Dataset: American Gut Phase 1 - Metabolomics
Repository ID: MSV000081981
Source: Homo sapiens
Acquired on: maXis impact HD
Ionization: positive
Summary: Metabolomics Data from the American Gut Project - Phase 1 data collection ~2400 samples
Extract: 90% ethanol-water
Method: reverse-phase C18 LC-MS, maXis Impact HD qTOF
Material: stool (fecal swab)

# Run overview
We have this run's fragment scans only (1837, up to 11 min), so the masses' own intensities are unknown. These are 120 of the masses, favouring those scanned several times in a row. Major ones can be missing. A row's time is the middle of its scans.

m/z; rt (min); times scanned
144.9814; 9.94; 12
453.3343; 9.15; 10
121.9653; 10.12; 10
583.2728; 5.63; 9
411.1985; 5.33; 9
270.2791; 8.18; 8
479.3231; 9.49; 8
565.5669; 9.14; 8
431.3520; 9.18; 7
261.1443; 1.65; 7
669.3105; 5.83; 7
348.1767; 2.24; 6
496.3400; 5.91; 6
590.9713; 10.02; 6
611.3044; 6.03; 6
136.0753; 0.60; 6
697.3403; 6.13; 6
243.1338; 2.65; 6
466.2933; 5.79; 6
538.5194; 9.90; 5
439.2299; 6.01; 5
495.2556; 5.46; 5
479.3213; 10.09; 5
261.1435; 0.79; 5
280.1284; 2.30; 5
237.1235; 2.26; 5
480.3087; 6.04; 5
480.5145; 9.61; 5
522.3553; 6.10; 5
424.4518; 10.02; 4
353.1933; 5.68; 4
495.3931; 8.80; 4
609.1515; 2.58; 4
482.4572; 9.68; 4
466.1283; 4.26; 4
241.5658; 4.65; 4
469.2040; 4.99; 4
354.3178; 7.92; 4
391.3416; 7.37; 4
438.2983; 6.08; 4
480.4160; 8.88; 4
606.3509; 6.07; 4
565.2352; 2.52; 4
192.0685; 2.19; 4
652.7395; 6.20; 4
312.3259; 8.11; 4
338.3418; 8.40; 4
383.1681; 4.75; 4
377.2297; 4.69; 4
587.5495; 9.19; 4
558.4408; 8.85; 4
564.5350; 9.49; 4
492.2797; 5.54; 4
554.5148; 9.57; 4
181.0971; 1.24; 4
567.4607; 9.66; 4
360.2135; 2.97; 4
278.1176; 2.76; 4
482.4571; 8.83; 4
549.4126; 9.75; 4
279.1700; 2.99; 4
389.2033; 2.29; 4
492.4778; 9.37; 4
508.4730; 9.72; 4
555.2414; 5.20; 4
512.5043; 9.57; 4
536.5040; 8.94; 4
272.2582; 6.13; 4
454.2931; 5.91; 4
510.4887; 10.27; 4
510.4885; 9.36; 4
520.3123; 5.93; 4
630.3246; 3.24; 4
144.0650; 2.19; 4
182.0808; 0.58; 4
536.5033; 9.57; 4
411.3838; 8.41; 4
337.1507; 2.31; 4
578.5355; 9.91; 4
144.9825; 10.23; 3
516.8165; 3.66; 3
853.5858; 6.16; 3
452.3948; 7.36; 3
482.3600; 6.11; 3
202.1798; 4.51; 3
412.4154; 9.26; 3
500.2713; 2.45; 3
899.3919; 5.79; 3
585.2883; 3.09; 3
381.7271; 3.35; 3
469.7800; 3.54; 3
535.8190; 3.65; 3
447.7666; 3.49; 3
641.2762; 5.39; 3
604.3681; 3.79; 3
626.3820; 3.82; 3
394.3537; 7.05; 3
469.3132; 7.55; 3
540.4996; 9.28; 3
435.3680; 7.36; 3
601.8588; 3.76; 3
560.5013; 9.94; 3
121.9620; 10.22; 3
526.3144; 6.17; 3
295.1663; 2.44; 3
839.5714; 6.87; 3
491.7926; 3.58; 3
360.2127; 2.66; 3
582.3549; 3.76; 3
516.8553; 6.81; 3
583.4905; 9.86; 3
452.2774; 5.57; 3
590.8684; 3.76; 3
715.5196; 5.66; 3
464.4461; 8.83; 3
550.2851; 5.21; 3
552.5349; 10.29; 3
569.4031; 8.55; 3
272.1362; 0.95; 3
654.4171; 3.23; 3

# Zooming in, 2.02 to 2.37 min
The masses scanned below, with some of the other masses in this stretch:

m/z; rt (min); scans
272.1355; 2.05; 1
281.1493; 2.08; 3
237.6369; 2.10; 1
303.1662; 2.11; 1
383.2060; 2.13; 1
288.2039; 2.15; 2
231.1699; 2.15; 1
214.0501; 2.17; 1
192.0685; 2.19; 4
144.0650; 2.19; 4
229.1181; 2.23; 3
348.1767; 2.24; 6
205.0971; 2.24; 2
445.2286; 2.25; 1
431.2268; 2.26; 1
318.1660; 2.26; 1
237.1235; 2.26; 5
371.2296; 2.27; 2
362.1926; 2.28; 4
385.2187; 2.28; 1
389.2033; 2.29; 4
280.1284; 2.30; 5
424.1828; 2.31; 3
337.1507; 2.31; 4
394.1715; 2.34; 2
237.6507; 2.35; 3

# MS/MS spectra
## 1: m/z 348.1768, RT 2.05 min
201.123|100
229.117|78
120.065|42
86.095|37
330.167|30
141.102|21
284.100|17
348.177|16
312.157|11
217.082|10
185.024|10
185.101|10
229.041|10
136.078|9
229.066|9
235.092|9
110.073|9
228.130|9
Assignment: Ion C14H26N3O7+, likely [M+H]+ of C14H25N3O7; structure open. (p = 0.76).
Candidates for C14H25N3O7 [M+H]+, with the chance of each:
  Asp-Ile-Thr, CCC(C)C(NC(=O)C(N)CC(=O)O)C(=O)NC(C(=O)O)C(C)O 0.14
  Ile-Asp-Thr, CCC(C)C(N)C(=O)NC(CC(=O)O)C(=O)NC(C(=O)O)C(C)O 0.12
  Asp-Leu-Thr, CC(C)CC(NC(=O)C(N)CC(=O)O)C(=O)NC(C(=O)O)C(C)O 0.10
  Leu-Asp-Thr, CC(C)CC(N)C(=O)NC(CC(=O)O)C(=O)NC(C(=O)O)C(C)O 0.10
  something else 0.54
Peak assignments:
  120.065 = C4H10NO3+
  141.102 = C7H13N2O+
  201.123 = C9H17N2O3+
  217.082 = C8H13N2O5+
  229.117 = C10H17N2O4+
  235.092 = C8H15N2O6+
  284.100 = C12H16N2O6+•
  348.177 = C14H26N3O7+ precursor

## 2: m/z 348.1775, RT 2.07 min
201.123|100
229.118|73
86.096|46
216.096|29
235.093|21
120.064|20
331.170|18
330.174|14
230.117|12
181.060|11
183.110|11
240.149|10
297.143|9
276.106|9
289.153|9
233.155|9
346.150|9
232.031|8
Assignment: Ion C14H26N3O7+, likely [M+H]+ of C14H25N3O7; structure open. This scan alone may not settle the call. (p = 0.71).
Candidates for C14H25N3O7 [M+H]+, with the chance of each:
  Asp-Ile-Thr, CCC(C)C(NC(=O)C(N)CC(=O)O)C(=O)NC(C(=O)O)C(C)O 0.11
  Ile-Asp-Thr, CCC(C)C(N)C(=O)NC(CC(=O)O)C(=O)NC(C(=O)O)C(C)O 0.09
  Asp-Leu-Thr, CC(C)CC(NC(=O)C(N)CC(=O)O)C(=O)NC(C(=O)O)C(C)O 0.08
  Leu-Asp-Thr, CC(C)CC(N)C(=O)NC(CC(=O)O)C(=O)NC(C(=O)O)C(C)O 0.08
  something else 0.64
Peak assignments:
  86.096 = C5H12N+
  181.060 = C8H9N2O3+
  201.123 = C9H17N2O3+
  216.096 = C8H14N3O4+
  229.118 = C10H17N2O4+
  235.093 = C8H15N2O6+
  276.106 = C11H18NO7+ loss of C3H8N2

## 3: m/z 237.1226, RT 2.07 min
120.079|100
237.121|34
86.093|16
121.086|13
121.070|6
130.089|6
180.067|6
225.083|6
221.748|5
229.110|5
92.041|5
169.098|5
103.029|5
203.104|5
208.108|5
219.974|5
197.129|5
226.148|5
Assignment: Ion C12H17N2O3+, likely [M+H]+ of C12H16N2O3; structure open.

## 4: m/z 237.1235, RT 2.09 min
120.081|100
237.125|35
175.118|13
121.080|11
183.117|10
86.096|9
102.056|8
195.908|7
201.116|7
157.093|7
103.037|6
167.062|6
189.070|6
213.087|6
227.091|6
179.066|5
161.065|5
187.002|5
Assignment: Ion C12H17N2O3+, likely [M+H]+ of C12H16N2O3; structure open. (p = 0.81). Likely class: Carboxylic acids and derivatives.
Peak assignments:
  86.096 = C5H12N+
  120.081 = C8H10N+
  237.125 = C12H17N2O3+ precursor

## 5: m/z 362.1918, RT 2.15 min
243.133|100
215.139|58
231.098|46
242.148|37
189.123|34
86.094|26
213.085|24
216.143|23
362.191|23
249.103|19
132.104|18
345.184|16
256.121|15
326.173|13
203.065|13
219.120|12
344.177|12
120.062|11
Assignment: Ion formula probably C15H28N3O7+. (p = 0.71).
Candidates for C15H27N3O7 [M+H]+, with the chance of each:
  Leu-Glu-Thr, CC(C)CC(N)C(=O)NC(CCC(=O)O)C(=O)NC(C(=O)O)C(C)O 0.15
  Ile-Glu-Thr, CCC(C)C(N)C(=O)NC(CCC(=O)O)C(=O)NC(C(=O)O)C(C)O 0.09
  something else 0.76
Peak assignments:
  189.123 = C8H17N2O3+
  203.065 = C7H11N2O5+
  215.139 = C10H19N2O3+
  231.098 = C9H15N2O5+
  242.148 = C11H20N3O3+
  243.133 = C11H19N2O4+
  362.191 = C15H28N3O7+ precursor

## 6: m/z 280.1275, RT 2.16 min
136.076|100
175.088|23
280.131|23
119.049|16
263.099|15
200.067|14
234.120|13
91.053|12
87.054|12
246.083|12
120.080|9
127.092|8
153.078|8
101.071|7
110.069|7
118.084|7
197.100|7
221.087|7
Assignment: Ion formula probably C13H18N3O4+. This scan alone may not settle the call.

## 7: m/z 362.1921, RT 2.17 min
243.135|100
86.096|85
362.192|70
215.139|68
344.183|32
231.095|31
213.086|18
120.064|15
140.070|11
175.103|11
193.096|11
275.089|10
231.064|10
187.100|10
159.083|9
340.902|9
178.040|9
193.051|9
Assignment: Ion formula probably C15H28N3O7+. (p = 0.58).
Candidates for C15H27N3O7 [M+H]+, with the chance of each:
  Leu-Glu-Thr, CC(C)CC(N)C(=O)NC(CCC(=O)O)C(=O)NC(C(=O)O)C(C)O 0.19
  Ile-Glu-Thr, CCC(C)C(N)C(=O)NC(CCC(=O)O)C(=O)NC(C(=O)O)C(C)O 0.11
  something else 0.70
Peak assignments:
  86.096 = C5H12N+
  140.070 = C7H10NO2+
  193.096 = C10H13N2O2+
  213.086 = C9H13N2O4+
  215.139 = C10H19N2O3+
  243.135 = C14H17N3O+•
  362.192 = C15H28N3O7+ precursor

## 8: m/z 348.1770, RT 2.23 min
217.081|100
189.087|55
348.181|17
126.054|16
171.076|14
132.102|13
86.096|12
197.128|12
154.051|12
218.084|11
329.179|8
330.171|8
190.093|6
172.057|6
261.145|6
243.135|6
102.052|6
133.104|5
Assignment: Ion C14H26N3O7+, likely [M+H]+ of C14H25N3O7; structure open. (p = 0.94).
Peak assignments:
  86.096 = C5H12N+
  126.054 = C6H8NO2+
  132.102 = C6H14NO2+
  154.051 = C10H6N2+•
  171.076 = C7H11N2O3+
  189.087 = C7H13N2O4+
  197.128 = C10H17N2O2+
  217.081 = C8H13N2O5+
  261.145 = C11H21N2O5+ loss of C3H5NO2

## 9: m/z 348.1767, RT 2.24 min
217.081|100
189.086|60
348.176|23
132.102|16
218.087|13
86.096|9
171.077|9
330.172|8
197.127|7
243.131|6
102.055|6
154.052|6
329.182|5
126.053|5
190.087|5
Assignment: Ion C14H26N3O7+, likely [M+H]+ of C14H25N3O7; structure open. (p = 0.96).
Peak assignments:
  86.096 = C5H12N+
  102.055 = C4H8NO2+
  132.102 = C6H14NO2+
  171.077 = C7H11N2O3+
  189.086 = C7H13N2O4+
  197.127 = C10H17N2O2+
  217.081 = C8H13N2O5+
  348.176 = C14H26N3O7+ precursor

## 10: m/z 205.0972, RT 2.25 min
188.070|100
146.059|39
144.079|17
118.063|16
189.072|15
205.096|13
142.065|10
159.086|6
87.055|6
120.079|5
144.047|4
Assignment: Likely Tryptophan, NC(Cc1c[nH]c2ccccc12)C(=O)O (C11H12N2O2, [M+H]+). (p = 0.86). Likely class: Indoles and derivatives. This scan alone may not settle the call.
Candidates for C11H12N2O2 [M+H]+, with the chance of each:
  Tryptophan, NC(Cc1c[nH]c2ccccc12)C(=O)O 0.86
  something else 0.14
Peak assignments:
  87.055 = C3H7N2O+
  142.065 = C10H8N+ loss of CH5NO2
  146.059 = C9H8NO+ loss of C2H5NO
  188.070 = C11H10NO2+ loss of NH3
  205.096 = C11H13N2O2+ precursor

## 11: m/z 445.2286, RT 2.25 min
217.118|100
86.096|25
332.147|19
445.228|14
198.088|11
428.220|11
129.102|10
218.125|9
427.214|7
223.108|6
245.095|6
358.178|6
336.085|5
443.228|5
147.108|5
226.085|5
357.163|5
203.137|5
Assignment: Fragments with one fitting formula: 129.102 C6H13N2O+, 86.096 C5H12N+. Commonly read as 86.096 (leucine or isoleucine immonium), though other structures fit.

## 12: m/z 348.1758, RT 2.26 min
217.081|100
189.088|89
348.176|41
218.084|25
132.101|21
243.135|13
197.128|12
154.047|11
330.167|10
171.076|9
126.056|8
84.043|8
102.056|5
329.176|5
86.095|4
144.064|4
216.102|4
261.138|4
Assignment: Ion C14H26N3O7+, likely [M+H]+ of C14H25N3O7; structure open. This scan alone may not settle the call. (p = 0.86).
Candidates for C14H25N3O7 [M+H]+, with the chance of each:
  Asp-Leu-Thr, CC(C)CC(NC(=O)C(N)CC(=O)O)C(=O)NC(C(=O)O)C(C)O 0.16
  Asp-Ile-Thr, CCC(C)C(NC(=O)C(N)CC(=O)O)C(=O)NC(C(=O)O)C(C)O 0.11
  something else 0.73
Peak assignments:
  84.043 = C4H6NO+
  132.101 = C6H14NO2+
  144.064 = C6H10NO3+
  171.076 = C7H11N2O3+
  197.128 = C10H17N2O2+
  216.102 = C13H14NO2+
  217.081 = C8H13N2O5+
  348.176 = C14H26N3O7+ precursor

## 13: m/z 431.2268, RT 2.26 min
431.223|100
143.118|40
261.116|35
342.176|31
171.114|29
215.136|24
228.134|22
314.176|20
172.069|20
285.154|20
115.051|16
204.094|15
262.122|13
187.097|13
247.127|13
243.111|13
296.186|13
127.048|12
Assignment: Fragments with one fitting formula: 143.118 C7H15N2O+.

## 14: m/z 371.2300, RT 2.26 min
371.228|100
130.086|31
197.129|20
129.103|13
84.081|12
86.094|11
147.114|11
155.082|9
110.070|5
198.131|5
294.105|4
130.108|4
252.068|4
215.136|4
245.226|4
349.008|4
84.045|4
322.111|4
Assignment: Fragments with one fitting formula: 110.070 C5H8N3+, 84.081 C5H10N+, 84.045 C4H6NO+. Commonly read as 110.070 (histidine immonium), 84.081 (lysine or pipecolate immonium), though other structures fit.

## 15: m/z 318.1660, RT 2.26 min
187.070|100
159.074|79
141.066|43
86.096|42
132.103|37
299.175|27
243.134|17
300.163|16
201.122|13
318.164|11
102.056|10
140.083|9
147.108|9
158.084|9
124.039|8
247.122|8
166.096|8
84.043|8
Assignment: Ion formula probably C13H24N3O6+. This scan alone may not settle the call. (p = 0.65).
Candidates for C13H23N3O6 [M+H]+, with the chance of each:
  Asp-Ala-Leu, CC(C)CC(NC(=O)C(C)NC(=O)C(N)CC(=O)O)C(=O)O 0.11
  Asp-Ala-Ile, CCC(C)C(NC(=O)C(C)NC(=O)C(N)CC(=O)O)C(=O)O 0.07
  something else 0.82
Peak assignments:
  84.043 = C4H6NO+
  86.096 = C5H12N+
  124.039 = C6H6NO2+
  141.066 = C6H9N2O2+
  166.096 = C8H12N3O+
  187.070 = C7H11N2O4+
  201.122 = C9H17N2O3+
  243.134 = C11H19N2O4+ loss of C2H5NO2
  318.164 = C13H24N3O6+ precursor

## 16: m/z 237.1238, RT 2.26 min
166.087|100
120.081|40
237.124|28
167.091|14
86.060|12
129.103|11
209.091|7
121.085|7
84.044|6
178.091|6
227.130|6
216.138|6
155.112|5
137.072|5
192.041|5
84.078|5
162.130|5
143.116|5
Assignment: Ion C12H17N2O3+, likely [M+H]+ of C12H16N2O3; structure open. (p = 0.82). Likely class: Carboxylic acids and derivatives.
Candidates for C12H16N2O3 [M+H]+, with the chance of each:
  beta-Ala-Phe, NCCC(=O)NC(Cc1ccccc1)C(=O)O 0.15
  Ala-phe, CC(N)C(=O)NC(Cc1ccccc1)C(=O)O 0.08
  something else 0.77
Peak assignments:
  84.044 = C4H6NO+
  86.060 = C4H8NO+
  120.081 = C8H10N+
  129.103 = C6H13N2O+
  166.087 = C9H12NO2+ loss of C3H5NO
  209.091 = C10H13N2O3+ loss of C2H4
  237.124 = C12H17N2O3+ precursor

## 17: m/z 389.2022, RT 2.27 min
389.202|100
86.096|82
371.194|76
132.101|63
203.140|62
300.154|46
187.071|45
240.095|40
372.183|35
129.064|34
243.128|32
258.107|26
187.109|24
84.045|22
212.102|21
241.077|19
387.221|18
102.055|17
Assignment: Ion formula probably C16H29N4O7+. (p = 0.59).
Peak assignments:
  84.045 = C4H6NO+
  86.096 = C5H12N+
  102.055 = C4H8NO2+
  129.064 = C5H9N2O2+
  132.101 = C6H14NO2+
  187.071 = C7H11N2O4+
  187.109 = C11H13N3+•
  203.140 = C9H19N2O3+
  212.102 = C9H14N3O3+
  241.077 = C5H13N4O7+
  243.128 = C6H19N4O6+
  258.107 = C10H16N3O5+
  300.154 = C13H22N3O5+ loss of C3H7NO2
  389.202 = C16H29N4O7+ precursor

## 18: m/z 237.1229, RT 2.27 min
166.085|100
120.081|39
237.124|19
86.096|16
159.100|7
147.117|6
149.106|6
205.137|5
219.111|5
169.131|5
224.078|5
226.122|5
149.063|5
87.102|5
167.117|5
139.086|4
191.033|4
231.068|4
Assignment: Ion C12H17N2O3+, likely [M+H]+ of C12H16N2O3; structure open. Much of the strong signal is not assigned to this ion.

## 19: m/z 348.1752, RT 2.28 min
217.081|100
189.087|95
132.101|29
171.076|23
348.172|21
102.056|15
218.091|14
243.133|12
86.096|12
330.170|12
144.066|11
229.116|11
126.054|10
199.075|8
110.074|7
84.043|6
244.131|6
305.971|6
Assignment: Ion C14H26N3O7+, likely [M+H]+ of C14H25N3O7; structure open. (p = 0.93).
Peak assignments:
  86.096 = C5H12N+
  126.054 = C6H8NO2+
  132.101 = C6H14NO2+
  144.066 = C6H10NO3+
  171.076 = C7H11N2O3+
  189.087 = C7H13N2O4+
  199.075 = C13H11O2+
  217.081 = C8H13N2O5+
  218.091 = C11H12N3O2+
  243.133 = C11H19N2O4+
  348.172 = C14H26N3O7+ precursor

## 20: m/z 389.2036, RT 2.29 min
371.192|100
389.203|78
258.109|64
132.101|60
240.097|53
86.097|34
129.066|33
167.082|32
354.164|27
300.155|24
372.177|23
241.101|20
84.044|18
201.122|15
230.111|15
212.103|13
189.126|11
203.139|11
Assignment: Ion C16H29N4O7+, likely [M+H]+ of C16H28N4O7; structure open. (p = 0.94).
Peak assignments:
  84.044 = C4H6NO+
  86.097 = C5H12N+
  129.066 = C5H9N2O2+
  132.101 = C6H14NO2+
  189.126 = C13H17O+
  201.122 = C9H17N2O3+
  203.139 = C9H19N2O3+
  212.103 = C9H14N3O3+
  240.097 = C10H14N3O4+
  300.155 = C13H22N3O5+ loss of C3H7NO2
  354.164 = C16H24N3O6+ loss of H2O + NH3
  371.192 = C16H27N4O6+ loss of H2O
  372.177 = C16H26N3O7+ loss of NH3
  389.203 = C16H29N4O7+ precursor

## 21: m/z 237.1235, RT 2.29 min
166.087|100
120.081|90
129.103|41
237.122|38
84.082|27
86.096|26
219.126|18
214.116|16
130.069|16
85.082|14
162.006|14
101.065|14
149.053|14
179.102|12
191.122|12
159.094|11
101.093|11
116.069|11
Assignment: Ion C12H17N2O3+, likely [M+H]+ of C12H16N2O3; structure open.

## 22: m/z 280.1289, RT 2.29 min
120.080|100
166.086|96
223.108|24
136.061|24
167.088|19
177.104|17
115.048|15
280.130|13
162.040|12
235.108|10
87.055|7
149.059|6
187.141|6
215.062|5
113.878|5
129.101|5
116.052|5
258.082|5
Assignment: Likely Gly-Gly-Phe, NCC(=O)NCC(=O)NC(Cc1ccccc1)C(=O)O or a close isomer (C13H17N3O4, [M+H]+). (p = 0.70).
Peak assignments:
  87.055 = C3H7N2O+
  120.080 = C8H10N+
  129.101 = C6H13N2O+
  149.059 = C9H9O2+
  166.086 = C9H12NO2+
  223.108 = C11H15N2O3+ loss of C2H3NO
  235.108 = C12H15N2O3+ loss of CH3NO
  280.130 = C13H18N3O4+ precursor

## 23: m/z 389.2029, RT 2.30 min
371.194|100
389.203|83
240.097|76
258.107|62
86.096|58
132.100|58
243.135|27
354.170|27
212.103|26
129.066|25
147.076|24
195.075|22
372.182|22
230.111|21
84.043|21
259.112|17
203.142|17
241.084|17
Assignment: Ion C16H29N4O7+, likely [M+H]+ of C16H28N4O7; structure open. This scan alone may not settle the call. (p = 0.93).
Peak assignments:
  84.043 = C4H6NO+
  86.096 = C5H12N+
  129.066 = C5H9N2O2+
  147.076 = C5H11N2O3+
  195.075 = C9H11N2O3+
  203.142 = C14H19O+
  212.103 = C9H14N3O3+
  240.097 = C10H14N3O4+
  243.135 = C14H17N3O+•
  258.107 = C10H16N3O5+
  389.203 = C16H29N4O7+ precursor

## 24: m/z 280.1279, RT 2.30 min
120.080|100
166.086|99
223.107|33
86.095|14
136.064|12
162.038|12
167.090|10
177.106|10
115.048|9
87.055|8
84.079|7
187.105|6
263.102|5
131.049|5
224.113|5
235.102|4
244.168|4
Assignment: Likely Gly-Gly-Phe, NCC(=O)NCC(=O)NC(Cc1ccccc1)C(=O)O or a close isomer (C13H17N3O4, [M+H]+). (p = 0.71). Likely class: Carboxylic acids and derivatives.
Peak assignments:
  87.055 = C3H7N2O+
  120.080 = C8H10N+
  131.049 = C9H7O+
  166.086 = C9H12NO2+
  223.107 = C11H15N2O3+ loss of C2H3NO
  263.102 = C13H15N2O4+ loss of NH3

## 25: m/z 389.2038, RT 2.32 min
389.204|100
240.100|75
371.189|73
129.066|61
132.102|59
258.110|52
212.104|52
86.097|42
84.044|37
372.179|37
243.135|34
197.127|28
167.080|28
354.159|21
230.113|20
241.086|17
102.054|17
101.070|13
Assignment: Ion C16H29N4O7+, likely [M+H]+ of C16H28N4O7; structure open. (p = 0.96).
Peak assignments:
  84.044 = C4H6NO+
  86.097 = C5H12N+
  101.070 = C4H9N2O+
  102.054 = C4H8NO2+
  129.066 = C5H9N2O2+
  132.102 = C6H14NO2+
  167.080 = C8H11N2O2+
  230.113 = C9H16N3O4+
  243.135 = C14H17N3O+•
  371.189 = C16H27N4O6+ loss of H2O
  389.204 = C16H29N4O7+ precursor

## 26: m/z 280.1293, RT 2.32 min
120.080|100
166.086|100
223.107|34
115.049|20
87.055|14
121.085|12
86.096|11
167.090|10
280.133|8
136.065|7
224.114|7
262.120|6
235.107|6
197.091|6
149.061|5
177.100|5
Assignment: Composition C13H18N3O4+; not identified further. (p = 1.00). Likely class: Carboxylic acids and derivatives.
Peak assignments:
  86.096 = C5H12N+
  87.055 = C3H7N2O+
  115.049 = C4H7N2O2+
  120.080 = C8H10N+
  166.086 = C9H12NO2+
  197.091 = C9H13N2O3+ loss of C4H5NO
  223.107 = C11H15N2O3+ loss of C2H3NO
  235.107 = C12H15N2O3+ loss of CH3NO

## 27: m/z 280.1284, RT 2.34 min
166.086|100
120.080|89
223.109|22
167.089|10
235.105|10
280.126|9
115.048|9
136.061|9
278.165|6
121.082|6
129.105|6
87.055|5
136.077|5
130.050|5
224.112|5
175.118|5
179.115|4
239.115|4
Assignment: [M+H]+ of C13H17N3O4; a weak lead is Gly-Gly-Phe, NCC(=O)NCC(=O)NC(Cc1ccccc1)C(=O)O or something close to it. (p = 0.69). Likely class: Carboxylic acids and derivatives.
Peak assignments:
  87.055 = C3H7N2O+
  120.080 = C8H10N+
  130.050 = C5H8NO3+
  166.086 = C9H12NO2+
  280.126 = C13H18N3O4+ precursor

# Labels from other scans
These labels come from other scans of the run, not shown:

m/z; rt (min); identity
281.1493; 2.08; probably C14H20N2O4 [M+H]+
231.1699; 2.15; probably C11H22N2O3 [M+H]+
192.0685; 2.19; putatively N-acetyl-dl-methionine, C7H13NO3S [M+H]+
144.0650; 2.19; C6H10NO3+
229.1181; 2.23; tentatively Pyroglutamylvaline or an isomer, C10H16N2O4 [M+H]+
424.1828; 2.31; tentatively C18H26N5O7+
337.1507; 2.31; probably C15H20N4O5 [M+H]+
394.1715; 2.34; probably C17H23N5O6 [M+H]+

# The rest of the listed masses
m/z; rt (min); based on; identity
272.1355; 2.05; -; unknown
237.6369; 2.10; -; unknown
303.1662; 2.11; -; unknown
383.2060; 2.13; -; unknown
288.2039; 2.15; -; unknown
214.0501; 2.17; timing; probably [M+Na]+ of the molecule that gives 192.0685 (putatively N-acetyl-dl-methionine)
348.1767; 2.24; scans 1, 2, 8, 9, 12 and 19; probably C14H25N3O7 [M+H]+
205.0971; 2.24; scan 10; likely Tryptophan, C11H12N2O2 [M+H]+
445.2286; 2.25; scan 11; unknown
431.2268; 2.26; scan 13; unknown
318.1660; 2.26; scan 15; tentatively C13H24N3O6+
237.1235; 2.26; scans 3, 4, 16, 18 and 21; probably C12H16N2O3 [M+H]+
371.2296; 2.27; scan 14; unknown
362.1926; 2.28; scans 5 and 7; tentatively C15H28N3O7+
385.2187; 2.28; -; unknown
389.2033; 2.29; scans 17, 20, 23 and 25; probably C16H28N4O7 [M+H]+
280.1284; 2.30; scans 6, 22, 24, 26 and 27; likely Gly-Gly-Phe or an isomer, C13H17N3O4 [M+H]+
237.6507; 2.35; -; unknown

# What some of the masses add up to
- At 2.19 min, 2 masses probably come from one molecule, putatively N-acetyl-dl-methionine (C7H13NO3S): 192.0685 [M+H]+ and 214.0501 [M+Na]+.